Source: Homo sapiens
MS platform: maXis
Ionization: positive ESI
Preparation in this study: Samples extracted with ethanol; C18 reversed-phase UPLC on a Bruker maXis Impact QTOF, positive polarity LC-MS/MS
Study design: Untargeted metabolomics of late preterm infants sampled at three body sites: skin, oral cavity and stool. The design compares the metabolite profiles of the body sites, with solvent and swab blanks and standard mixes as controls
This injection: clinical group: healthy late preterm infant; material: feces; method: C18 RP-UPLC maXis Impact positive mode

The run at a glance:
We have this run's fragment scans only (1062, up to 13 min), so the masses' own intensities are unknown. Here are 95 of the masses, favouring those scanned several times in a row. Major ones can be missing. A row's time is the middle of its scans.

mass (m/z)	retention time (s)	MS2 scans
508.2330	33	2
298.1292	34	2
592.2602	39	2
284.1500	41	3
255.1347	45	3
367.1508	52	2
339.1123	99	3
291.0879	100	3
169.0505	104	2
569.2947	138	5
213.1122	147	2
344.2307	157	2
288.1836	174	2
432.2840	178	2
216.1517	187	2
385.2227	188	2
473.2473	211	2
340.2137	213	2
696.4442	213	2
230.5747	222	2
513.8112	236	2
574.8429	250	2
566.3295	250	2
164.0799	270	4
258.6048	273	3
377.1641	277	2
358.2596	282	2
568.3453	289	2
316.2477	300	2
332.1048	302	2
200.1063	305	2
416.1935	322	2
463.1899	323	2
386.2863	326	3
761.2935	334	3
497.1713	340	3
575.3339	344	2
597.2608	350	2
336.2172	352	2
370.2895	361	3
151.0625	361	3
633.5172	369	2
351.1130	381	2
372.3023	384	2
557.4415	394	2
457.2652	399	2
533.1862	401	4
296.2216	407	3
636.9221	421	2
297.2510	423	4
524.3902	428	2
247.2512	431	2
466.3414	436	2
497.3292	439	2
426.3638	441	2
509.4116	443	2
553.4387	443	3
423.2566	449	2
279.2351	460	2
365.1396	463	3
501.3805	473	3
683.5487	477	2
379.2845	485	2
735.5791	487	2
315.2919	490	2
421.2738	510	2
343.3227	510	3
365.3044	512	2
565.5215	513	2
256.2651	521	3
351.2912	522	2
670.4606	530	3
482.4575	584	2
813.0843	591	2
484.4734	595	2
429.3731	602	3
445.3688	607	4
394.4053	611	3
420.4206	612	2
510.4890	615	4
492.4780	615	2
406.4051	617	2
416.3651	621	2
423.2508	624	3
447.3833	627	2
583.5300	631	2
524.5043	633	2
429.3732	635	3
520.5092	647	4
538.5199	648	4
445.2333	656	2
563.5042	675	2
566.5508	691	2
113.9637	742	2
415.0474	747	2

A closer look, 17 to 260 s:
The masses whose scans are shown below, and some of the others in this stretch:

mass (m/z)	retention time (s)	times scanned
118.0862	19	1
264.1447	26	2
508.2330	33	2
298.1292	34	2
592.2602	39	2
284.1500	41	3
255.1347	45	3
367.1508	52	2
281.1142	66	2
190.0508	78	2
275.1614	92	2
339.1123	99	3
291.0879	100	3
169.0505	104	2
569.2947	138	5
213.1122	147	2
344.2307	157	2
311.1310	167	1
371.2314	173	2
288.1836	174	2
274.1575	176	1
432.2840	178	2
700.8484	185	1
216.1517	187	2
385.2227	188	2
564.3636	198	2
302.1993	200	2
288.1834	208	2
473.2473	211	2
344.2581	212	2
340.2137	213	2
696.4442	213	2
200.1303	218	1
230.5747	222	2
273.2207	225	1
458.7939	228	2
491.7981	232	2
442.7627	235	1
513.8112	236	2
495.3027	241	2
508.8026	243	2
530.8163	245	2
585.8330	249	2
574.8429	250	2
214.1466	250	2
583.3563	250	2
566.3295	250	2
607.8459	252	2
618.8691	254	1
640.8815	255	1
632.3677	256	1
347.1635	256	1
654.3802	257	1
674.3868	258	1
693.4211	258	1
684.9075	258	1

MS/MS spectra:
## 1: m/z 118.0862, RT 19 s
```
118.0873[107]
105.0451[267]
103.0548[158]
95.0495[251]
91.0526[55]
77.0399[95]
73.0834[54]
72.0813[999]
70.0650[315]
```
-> The ion is C5H12NO2+.
Annotated peaks: 70.0650: C4H8N+ (CH4O2 lost) | 72.0813: C4H10N+ (CH2O2 lost) | 118.0873: C5H12NO2+ (precursor)

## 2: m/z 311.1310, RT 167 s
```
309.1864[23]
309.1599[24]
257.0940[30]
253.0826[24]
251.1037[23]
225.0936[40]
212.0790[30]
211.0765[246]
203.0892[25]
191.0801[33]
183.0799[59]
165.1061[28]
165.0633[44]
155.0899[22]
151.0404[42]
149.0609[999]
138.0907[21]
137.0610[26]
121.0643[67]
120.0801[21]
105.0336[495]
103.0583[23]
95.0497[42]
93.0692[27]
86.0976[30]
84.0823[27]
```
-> Ion formula probably C19H19O4+.
Annotated peaks: 95.0497: C6H7O+ | 105.0336: C7H5O+ | 121.0643: C8H9O+ | 149.0609: C9H9O2+ | 151.0404: C8H7O3+ | 183.0799: C13H11O+ | 211.0765: C14H11O2+

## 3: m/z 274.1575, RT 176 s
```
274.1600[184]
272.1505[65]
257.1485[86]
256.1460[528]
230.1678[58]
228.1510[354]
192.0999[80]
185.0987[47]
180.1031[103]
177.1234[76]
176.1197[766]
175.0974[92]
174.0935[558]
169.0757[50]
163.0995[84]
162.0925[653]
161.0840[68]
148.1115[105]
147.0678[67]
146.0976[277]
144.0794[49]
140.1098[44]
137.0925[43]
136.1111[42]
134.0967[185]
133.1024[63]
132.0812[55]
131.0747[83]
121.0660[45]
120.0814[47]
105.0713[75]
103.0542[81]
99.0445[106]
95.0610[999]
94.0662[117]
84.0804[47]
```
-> Losses from the precursor: H2O to 256.1460, CH2O2 to 228.1510. Tentative formulas, best first: C15H20N3O2+ 0.66; C13H25NO3P+ 0.08. If right, neutral C15H19N3O2, [M+H]+. Under C15H20N3O2+: assigned ions: 256.1460 C15H18N3O+, 230.1678 C14H20N3+, 228.1510 C14H18N3+, 185.0987 C13H13O+, 180.1031 C10H14NO2+, 176.1197 C10H14N3+, 174.0935 C11H12NO+, 169.0757 C11H9N2+, 162.0925 C10H12NO+, 148.1115 C10H14N+, 146.0976 C10H12N+, 144.0794 C10H10N+, 136.1111 C9H14N+, 134.0967 C9H12N+, 133.1024 C10H13+, 132.0812 C9H10N+, 121.0660 C8H9O+, 120.0814 C8H10N+, 105.0713 C8H9+, 103.0542 C8H7+, 99.0445 C5H7O2+, 95.0610 C5H7N2+, 94.0662 C6H8N+, 84.0804 C5H10N+.

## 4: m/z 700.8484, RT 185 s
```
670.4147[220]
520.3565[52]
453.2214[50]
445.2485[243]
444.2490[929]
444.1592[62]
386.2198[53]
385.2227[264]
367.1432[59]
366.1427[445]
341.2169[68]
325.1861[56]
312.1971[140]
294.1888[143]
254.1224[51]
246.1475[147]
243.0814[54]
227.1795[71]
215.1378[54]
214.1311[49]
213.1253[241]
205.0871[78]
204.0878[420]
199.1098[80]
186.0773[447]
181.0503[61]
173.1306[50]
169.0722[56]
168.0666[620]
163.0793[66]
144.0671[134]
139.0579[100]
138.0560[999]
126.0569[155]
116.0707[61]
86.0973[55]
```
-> Low-mass fragments fit 126.0569 C6H8NO2+, 116.0707 C5H10NO2+, 86.0973 C5H12N+.

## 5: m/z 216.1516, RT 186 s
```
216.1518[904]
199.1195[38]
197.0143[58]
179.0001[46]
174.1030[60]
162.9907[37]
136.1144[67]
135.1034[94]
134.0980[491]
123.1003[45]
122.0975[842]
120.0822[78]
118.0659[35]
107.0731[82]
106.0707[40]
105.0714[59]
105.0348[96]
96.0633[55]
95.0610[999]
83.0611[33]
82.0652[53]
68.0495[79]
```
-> Likely formula C13H17N3 ([M+H]+, ion C13H18N3+).
Annotated peaks: 68.0495: C4H6N+ | 82.0652: C5H8N+ | 95.0610: C5H7N2+ | 105.0714: C8H9+ | 120.0822: C8H10N+ (C5H8N2 lost) | 122.0975: C8H12N+ (C5H6N2 lost) | 134.0980: C9H12N+ (C4H6N2 lost) | 136.1144: C9H14N+ (C4H4N2 lost) | 174.1030: C10H12N3+ (C3H6 lost) | 216.1518: C13H18N3+ (precursor)

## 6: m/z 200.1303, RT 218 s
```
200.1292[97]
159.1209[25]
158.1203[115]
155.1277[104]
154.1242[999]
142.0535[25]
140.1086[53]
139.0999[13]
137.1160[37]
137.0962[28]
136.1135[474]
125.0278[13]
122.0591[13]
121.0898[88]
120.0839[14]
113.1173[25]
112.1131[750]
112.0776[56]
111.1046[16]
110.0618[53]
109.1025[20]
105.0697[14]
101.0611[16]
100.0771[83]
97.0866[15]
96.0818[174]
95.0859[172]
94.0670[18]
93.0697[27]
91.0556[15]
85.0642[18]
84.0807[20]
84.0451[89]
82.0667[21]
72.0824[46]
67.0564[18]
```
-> Likely formula C10H17NO3 ([M+H]+, ion C10H18NO3+).
Annotated peaks: 72.0824: C4H10N+ | 84.0451: C4H6NO+ | 95.0859: C7H11+ | 96.0818: C6H10N+ | 100.0771: C5H10NO+ | 110.0618: C6H8NO+ (C4H10O2 lost) | 112.0776: C6H10NO+ (C4H8O2 lost) | 112.1131: C7H14N+ (C3H4O3 lost) | 136.1135: C9H14N+ (CH2O2 + H2O lost) | 140.1086: C8H14NO+ (C2H4O2 lost) | 154.1242: C9H16NO+ (CH2O2 lost) | 200.1292: C10H18NO3+ (precursor)
Chance of each structure for C10H17NO3 [M+H]+: 3-methyl-2-[[(Z)-4-oxopent-2-en-2-yl]amino]butanoic acid, CC(=O)C=C(C)NC(C(=O)O)C(C)C, p=0.45 | none of these, p=0.55

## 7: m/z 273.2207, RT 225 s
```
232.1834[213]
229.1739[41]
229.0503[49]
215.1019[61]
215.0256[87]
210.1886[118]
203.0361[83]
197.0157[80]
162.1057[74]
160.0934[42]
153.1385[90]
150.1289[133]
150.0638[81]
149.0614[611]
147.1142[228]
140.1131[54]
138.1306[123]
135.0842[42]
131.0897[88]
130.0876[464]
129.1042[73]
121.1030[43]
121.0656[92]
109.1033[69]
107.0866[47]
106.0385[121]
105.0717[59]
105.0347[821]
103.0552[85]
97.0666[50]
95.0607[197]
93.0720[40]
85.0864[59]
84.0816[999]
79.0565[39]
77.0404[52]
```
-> Tentatively Lys-C8:0, CCCCCCCC(=O)NC(CCCCN)C(=O)O or a related isomer (C14H28N2O3, [M+H]+). A better scan would help confirm this.
Annotated peaks: 77.0404: C6H5+ | 84.0816: C5H10N+ | 93.0720: C7H9+ | 95.0607: C5H7N2+ | 103.0552: C8H7+ | 105.0347: C7H5O+ | 105.0717: C8H9+ | 107.0866: C8H11+ | 109.1033: C8H13+ | 121.0656: C8H9O+ | 121.1030: C9H13+ | 129.1042: C6H13N2O+ | 130.0876: C6H12NO2+ | 147.1142: C6H15N2O2+ | 149.0614: C9H9O2+ | 150.1289: C10H16N+ | 153.1385: C9H17N2+
Chance of each structure for C14H28N2O3 [M+H]+: Lys-C8:0, CCCCCCCC(=O)NC(CCCCN)C(=O)O, p=0.25 | N(6)-(Octanoyl)lysine, CCCCCCCC(=O)NCCCCC(N)C(=O)O, p=0.13 | CC(C)CCCCC(=O)NC(CCCCN)C(=O)O (in silico), p=0.03 | none of these, p=0.59

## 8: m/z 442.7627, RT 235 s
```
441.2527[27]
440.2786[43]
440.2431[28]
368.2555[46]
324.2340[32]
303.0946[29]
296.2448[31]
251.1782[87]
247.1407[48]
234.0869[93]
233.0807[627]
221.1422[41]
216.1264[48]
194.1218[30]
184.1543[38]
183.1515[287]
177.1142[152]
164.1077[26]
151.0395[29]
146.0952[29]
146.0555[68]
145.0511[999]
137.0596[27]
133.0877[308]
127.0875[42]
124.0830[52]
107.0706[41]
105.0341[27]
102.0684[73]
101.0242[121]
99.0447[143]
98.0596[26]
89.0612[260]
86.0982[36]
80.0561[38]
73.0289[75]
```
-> Low-mass fragments fit 89.0612 C4H9O2+, 73.0289 C3H5O2+. Often a marker: 89.0612 (polyethylene glycol unit); isomers are possible.

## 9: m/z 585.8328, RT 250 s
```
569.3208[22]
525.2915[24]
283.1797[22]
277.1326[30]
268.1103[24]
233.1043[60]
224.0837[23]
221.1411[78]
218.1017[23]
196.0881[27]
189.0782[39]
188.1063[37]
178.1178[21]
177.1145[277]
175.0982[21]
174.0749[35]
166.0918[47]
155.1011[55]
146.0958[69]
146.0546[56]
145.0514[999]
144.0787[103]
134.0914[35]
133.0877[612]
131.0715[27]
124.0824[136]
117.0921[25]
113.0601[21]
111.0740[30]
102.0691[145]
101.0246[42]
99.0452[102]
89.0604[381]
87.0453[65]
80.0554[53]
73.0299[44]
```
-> Low-mass fragments fit 89.0604 C4H9O2+, 87.0453 C4H7O2+. Often a marker: 89.0604 (polyethylene glycol unit); isomers are possible.

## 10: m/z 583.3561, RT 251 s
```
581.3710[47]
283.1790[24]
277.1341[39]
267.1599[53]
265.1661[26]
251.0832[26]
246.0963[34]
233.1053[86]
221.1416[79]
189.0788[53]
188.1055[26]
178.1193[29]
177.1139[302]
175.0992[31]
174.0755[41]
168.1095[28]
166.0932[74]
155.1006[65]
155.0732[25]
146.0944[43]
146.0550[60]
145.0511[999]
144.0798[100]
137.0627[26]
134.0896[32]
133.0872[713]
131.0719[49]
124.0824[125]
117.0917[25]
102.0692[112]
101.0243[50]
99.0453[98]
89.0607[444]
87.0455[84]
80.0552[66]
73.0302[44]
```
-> Low-mass fragments fit 89.0607 C4H9O2+, 87.0455 C4H7O2+. Often a marker: 89.0607 (polyethylene glycol unit); isomers are possible.

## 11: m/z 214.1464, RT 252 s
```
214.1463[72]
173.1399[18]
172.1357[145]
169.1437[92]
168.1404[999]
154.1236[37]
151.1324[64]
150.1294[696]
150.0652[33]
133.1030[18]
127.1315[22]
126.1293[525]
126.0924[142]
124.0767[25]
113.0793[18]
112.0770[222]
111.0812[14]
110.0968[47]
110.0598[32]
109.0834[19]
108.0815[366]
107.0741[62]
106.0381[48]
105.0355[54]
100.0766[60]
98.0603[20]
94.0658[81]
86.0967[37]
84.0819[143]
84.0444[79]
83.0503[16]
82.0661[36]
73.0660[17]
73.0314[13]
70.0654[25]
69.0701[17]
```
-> Tentatively 4-methyl-2-[[(Z)-4-oxopent-2-en-2-yl]amino]pentanoic acid, CC(=O)C=C(C)NC(CC(C)C)C(=O)O or a related isomer (C11H19NO3, [M+H]+).
Annotated peaks: 84.0444: C4H6NO+ | 84.0819: C5H10N+ | 94.0658: C6H8N+ | 100.0766: C5H10NO+ | 105.0355: C7H5O+ | 108.0815: C7H10N+ | 110.0968: C7H12N+ | 112.0770: C6H10NO+ | 126.0924: C7H12NO+ (C4H8O2 lost) | 126.1293: C8H16N+ (C3H4O3 lost) | 150.1294: C10H16N+ (CH2O2 + H2O lost) | 168.1404: C10H18NO+ (CH2O2 lost) | 172.1357: C9H18NO2+ (C2H2O lost) | 214.1463: C11H20NO3+ (precursor)

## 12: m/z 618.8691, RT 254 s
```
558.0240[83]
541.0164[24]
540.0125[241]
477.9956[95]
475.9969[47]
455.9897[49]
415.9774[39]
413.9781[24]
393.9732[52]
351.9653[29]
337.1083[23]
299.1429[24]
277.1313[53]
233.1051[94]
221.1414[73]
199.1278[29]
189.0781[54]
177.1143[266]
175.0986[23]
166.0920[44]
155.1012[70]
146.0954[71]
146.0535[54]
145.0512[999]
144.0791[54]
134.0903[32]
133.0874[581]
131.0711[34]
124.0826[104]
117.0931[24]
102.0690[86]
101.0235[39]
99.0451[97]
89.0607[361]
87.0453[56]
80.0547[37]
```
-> Low-mass fragments fit 89.0607 C4H9O2+, 87.0453 C4H7O2+. Often a marker: 89.0607 (polyethylene glycol unit); isomers are possible.

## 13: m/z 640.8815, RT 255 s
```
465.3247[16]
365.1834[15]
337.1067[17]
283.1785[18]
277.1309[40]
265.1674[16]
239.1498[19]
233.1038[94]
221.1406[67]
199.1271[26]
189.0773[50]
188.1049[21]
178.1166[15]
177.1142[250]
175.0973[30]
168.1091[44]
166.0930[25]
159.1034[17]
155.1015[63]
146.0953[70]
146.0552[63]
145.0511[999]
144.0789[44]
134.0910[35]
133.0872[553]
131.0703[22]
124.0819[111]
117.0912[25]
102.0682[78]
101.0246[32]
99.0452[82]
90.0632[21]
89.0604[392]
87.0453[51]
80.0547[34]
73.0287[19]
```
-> Low-mass fragments fit 89.0604 C4H9O2+, 87.0453 C4H7O2+. Often a marker: 89.0604 (polyethylene glycol unit); isomers are possible.

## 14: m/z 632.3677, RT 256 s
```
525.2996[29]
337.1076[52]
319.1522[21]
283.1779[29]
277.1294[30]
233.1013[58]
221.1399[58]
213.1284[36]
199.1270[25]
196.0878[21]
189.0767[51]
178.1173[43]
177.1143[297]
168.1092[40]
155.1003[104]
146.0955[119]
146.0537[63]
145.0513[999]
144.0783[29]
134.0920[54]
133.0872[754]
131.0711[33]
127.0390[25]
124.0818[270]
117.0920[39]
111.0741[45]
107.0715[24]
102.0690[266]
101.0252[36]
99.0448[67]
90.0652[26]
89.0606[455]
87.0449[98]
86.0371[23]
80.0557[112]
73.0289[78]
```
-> Low-mass fragments fit 89.0606 C4H9O2+, 87.0449 C4H7O2+, 73.0289 C3H5O2+. Often a marker: 89.0606 (polyethylene glycol unit); isomers are possible.

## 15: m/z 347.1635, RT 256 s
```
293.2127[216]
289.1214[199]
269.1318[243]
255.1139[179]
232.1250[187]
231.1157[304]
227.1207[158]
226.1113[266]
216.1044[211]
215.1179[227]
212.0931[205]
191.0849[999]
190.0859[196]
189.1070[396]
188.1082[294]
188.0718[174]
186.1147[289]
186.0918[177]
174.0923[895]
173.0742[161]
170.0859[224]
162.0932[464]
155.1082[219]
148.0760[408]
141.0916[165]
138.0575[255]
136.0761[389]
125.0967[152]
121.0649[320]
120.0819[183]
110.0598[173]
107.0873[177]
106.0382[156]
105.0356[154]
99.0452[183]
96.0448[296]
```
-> Losses from the precursor: C5H8O4 to 215.1179. Low-mass fragments fit 107.0873 C8H11+. Tentative formulas, best first: C15H27N2O5S+ 0.10.

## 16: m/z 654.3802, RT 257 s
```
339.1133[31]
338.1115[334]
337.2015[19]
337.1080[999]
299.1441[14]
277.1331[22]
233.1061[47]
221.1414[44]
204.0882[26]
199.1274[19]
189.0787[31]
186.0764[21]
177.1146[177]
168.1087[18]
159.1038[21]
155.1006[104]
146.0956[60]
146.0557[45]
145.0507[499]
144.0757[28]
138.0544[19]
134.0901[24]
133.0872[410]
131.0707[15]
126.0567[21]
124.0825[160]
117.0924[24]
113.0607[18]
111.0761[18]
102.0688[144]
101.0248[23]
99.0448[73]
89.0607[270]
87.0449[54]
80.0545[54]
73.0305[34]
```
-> Low-mass fragments fit 89.0607 C4H9O2+, 87.0449 C4H7O2+. Often a marker: 89.0607 (polyethylene glycol unit); isomers are possible.

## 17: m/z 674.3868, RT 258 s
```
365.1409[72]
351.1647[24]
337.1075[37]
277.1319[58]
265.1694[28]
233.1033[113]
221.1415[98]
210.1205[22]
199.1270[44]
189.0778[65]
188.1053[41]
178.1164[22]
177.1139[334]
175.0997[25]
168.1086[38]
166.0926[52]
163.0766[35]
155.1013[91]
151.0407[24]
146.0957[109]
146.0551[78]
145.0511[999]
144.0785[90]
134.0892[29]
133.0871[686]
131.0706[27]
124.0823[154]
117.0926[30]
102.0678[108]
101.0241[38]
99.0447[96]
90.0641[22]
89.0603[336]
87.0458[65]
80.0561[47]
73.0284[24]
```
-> Low-mass fragments fit 89.0603 C4H9O2+, 87.0458 C4H7O2+. Often a marker: 89.0603 (polyethylene glycol unit); isomers are possible.

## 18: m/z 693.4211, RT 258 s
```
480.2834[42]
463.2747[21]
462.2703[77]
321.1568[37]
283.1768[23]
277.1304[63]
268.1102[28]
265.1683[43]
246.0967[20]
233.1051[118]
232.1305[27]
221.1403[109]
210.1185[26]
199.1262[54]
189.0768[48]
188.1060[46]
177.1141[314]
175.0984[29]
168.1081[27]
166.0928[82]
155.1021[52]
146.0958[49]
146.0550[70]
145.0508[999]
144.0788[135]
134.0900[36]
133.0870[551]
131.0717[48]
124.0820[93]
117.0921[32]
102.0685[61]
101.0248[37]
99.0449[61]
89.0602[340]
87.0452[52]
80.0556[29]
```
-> Low-mass fragments fit 89.0602 C4H9O2+, 87.0452 C4H7O2+. Often a marker: 89.0602 (polyethylene glycol unit); isomers are possible.

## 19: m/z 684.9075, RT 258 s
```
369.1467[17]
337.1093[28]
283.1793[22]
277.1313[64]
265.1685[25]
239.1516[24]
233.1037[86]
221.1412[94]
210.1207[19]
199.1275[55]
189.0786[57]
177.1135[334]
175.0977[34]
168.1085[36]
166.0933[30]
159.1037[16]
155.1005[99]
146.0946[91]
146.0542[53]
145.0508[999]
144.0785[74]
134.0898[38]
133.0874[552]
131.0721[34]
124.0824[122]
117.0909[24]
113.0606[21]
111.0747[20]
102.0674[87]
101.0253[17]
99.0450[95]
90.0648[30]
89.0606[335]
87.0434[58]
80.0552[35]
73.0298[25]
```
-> Low-mass fragments fit 89.0606 C4H9O2+, 87.0434 C4H7O2+. Often a marker: 89.0606 (polyethylene glycol unit); isomers are possible.

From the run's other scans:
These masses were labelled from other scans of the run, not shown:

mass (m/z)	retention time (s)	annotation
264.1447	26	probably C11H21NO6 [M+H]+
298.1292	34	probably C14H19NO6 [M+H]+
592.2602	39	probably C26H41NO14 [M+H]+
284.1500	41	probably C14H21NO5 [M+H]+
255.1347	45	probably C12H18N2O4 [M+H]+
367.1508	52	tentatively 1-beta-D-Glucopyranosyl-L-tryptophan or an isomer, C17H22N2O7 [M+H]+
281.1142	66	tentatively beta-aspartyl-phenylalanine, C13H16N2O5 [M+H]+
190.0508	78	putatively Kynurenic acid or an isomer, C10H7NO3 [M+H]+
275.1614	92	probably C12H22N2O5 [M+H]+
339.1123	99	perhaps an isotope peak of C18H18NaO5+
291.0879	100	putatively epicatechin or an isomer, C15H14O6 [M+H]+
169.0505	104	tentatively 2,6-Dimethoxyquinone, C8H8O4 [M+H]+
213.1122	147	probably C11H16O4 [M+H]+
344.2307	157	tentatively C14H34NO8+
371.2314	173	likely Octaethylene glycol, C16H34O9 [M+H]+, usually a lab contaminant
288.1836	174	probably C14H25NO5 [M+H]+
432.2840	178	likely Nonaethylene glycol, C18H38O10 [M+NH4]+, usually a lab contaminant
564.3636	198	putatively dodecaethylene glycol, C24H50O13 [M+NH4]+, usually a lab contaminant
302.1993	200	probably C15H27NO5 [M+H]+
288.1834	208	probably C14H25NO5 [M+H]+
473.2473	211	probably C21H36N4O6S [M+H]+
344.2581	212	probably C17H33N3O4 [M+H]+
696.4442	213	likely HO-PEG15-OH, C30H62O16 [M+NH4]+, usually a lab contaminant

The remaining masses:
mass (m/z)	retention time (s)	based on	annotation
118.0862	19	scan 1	C5H12NO2+
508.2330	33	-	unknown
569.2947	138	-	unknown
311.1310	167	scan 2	tentatively C19H19O4+
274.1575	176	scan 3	unknown
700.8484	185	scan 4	unknown
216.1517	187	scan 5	probably C13H17N3 [M+H]+
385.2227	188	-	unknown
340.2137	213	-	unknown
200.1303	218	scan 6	probably C10H17NO3 [M+H]+
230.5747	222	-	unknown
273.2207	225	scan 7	tentatively Lys-C8:0 or an isomer, C14H28N2O3 [M+H]+
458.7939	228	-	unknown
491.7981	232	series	likely a PEG-type polymer or detergent, one of a series 44.026 Da apart in neutral mass
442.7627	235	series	likely a PEG-type polymer or detergent, one of a series 44.026 Da apart in neutral mass
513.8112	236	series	likely a PEG-type polymer or detergent, one of a series 44.026 Da apart in neutral mass
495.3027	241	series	likely a PEG-type polymer or detergent, one of a series 44.026 Da apart in neutral mass
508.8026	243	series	likely a PEG-type polymer or detergent, one of a series 44.026 Da apart in neutral mass
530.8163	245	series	likely a PEG-type polymer or detergent, one of a series 44.026 Da apart in neutral mass
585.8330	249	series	likely a PEG-type polymer or detergent, one of a series 44.026 Da apart in neutral mass
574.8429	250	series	likely a PEG-type polymer or detergent, one of a series 44.026 Da apart in neutral mass
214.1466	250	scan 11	tentatively 4-methyl-2-[[(Z)-4-oxopent-2-en-2-yl]amino]pentanoic acid or an isomer, C11H19NO3 [M+H]+
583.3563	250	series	likely a PEG-type polymer or detergent, one of a series 44.026 Da apart in neutral mass
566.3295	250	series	likely a PEG-type polymer or detergent, one of a series 44.026 Da apart in neutral mass
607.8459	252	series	likely a PEG-type polymer or detergent, one of a series 44.026 Da apart in neutral mass
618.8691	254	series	likely a PEG-type polymer or detergent, one of a series 44.026 Da apart in neutral mass
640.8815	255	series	likely a PEG-type polymer or detergent, one of a series 44.026 Da apart in neutral mass
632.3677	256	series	likely a PEG-type polymer or detergent, one of a series 44.026 Da apart in neutral mass
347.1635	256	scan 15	unknown
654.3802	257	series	likely a PEG-type polymer or detergent, one of a series 44.026 Da apart in neutral mass
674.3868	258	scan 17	unknown
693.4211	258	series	likely a PEG-type polymer or detergent, one of a series 44.026 Da apart in neutral mass
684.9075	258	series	likely a PEG-type polymer or detergent, one of a series 44.026 Da apart in neutral mass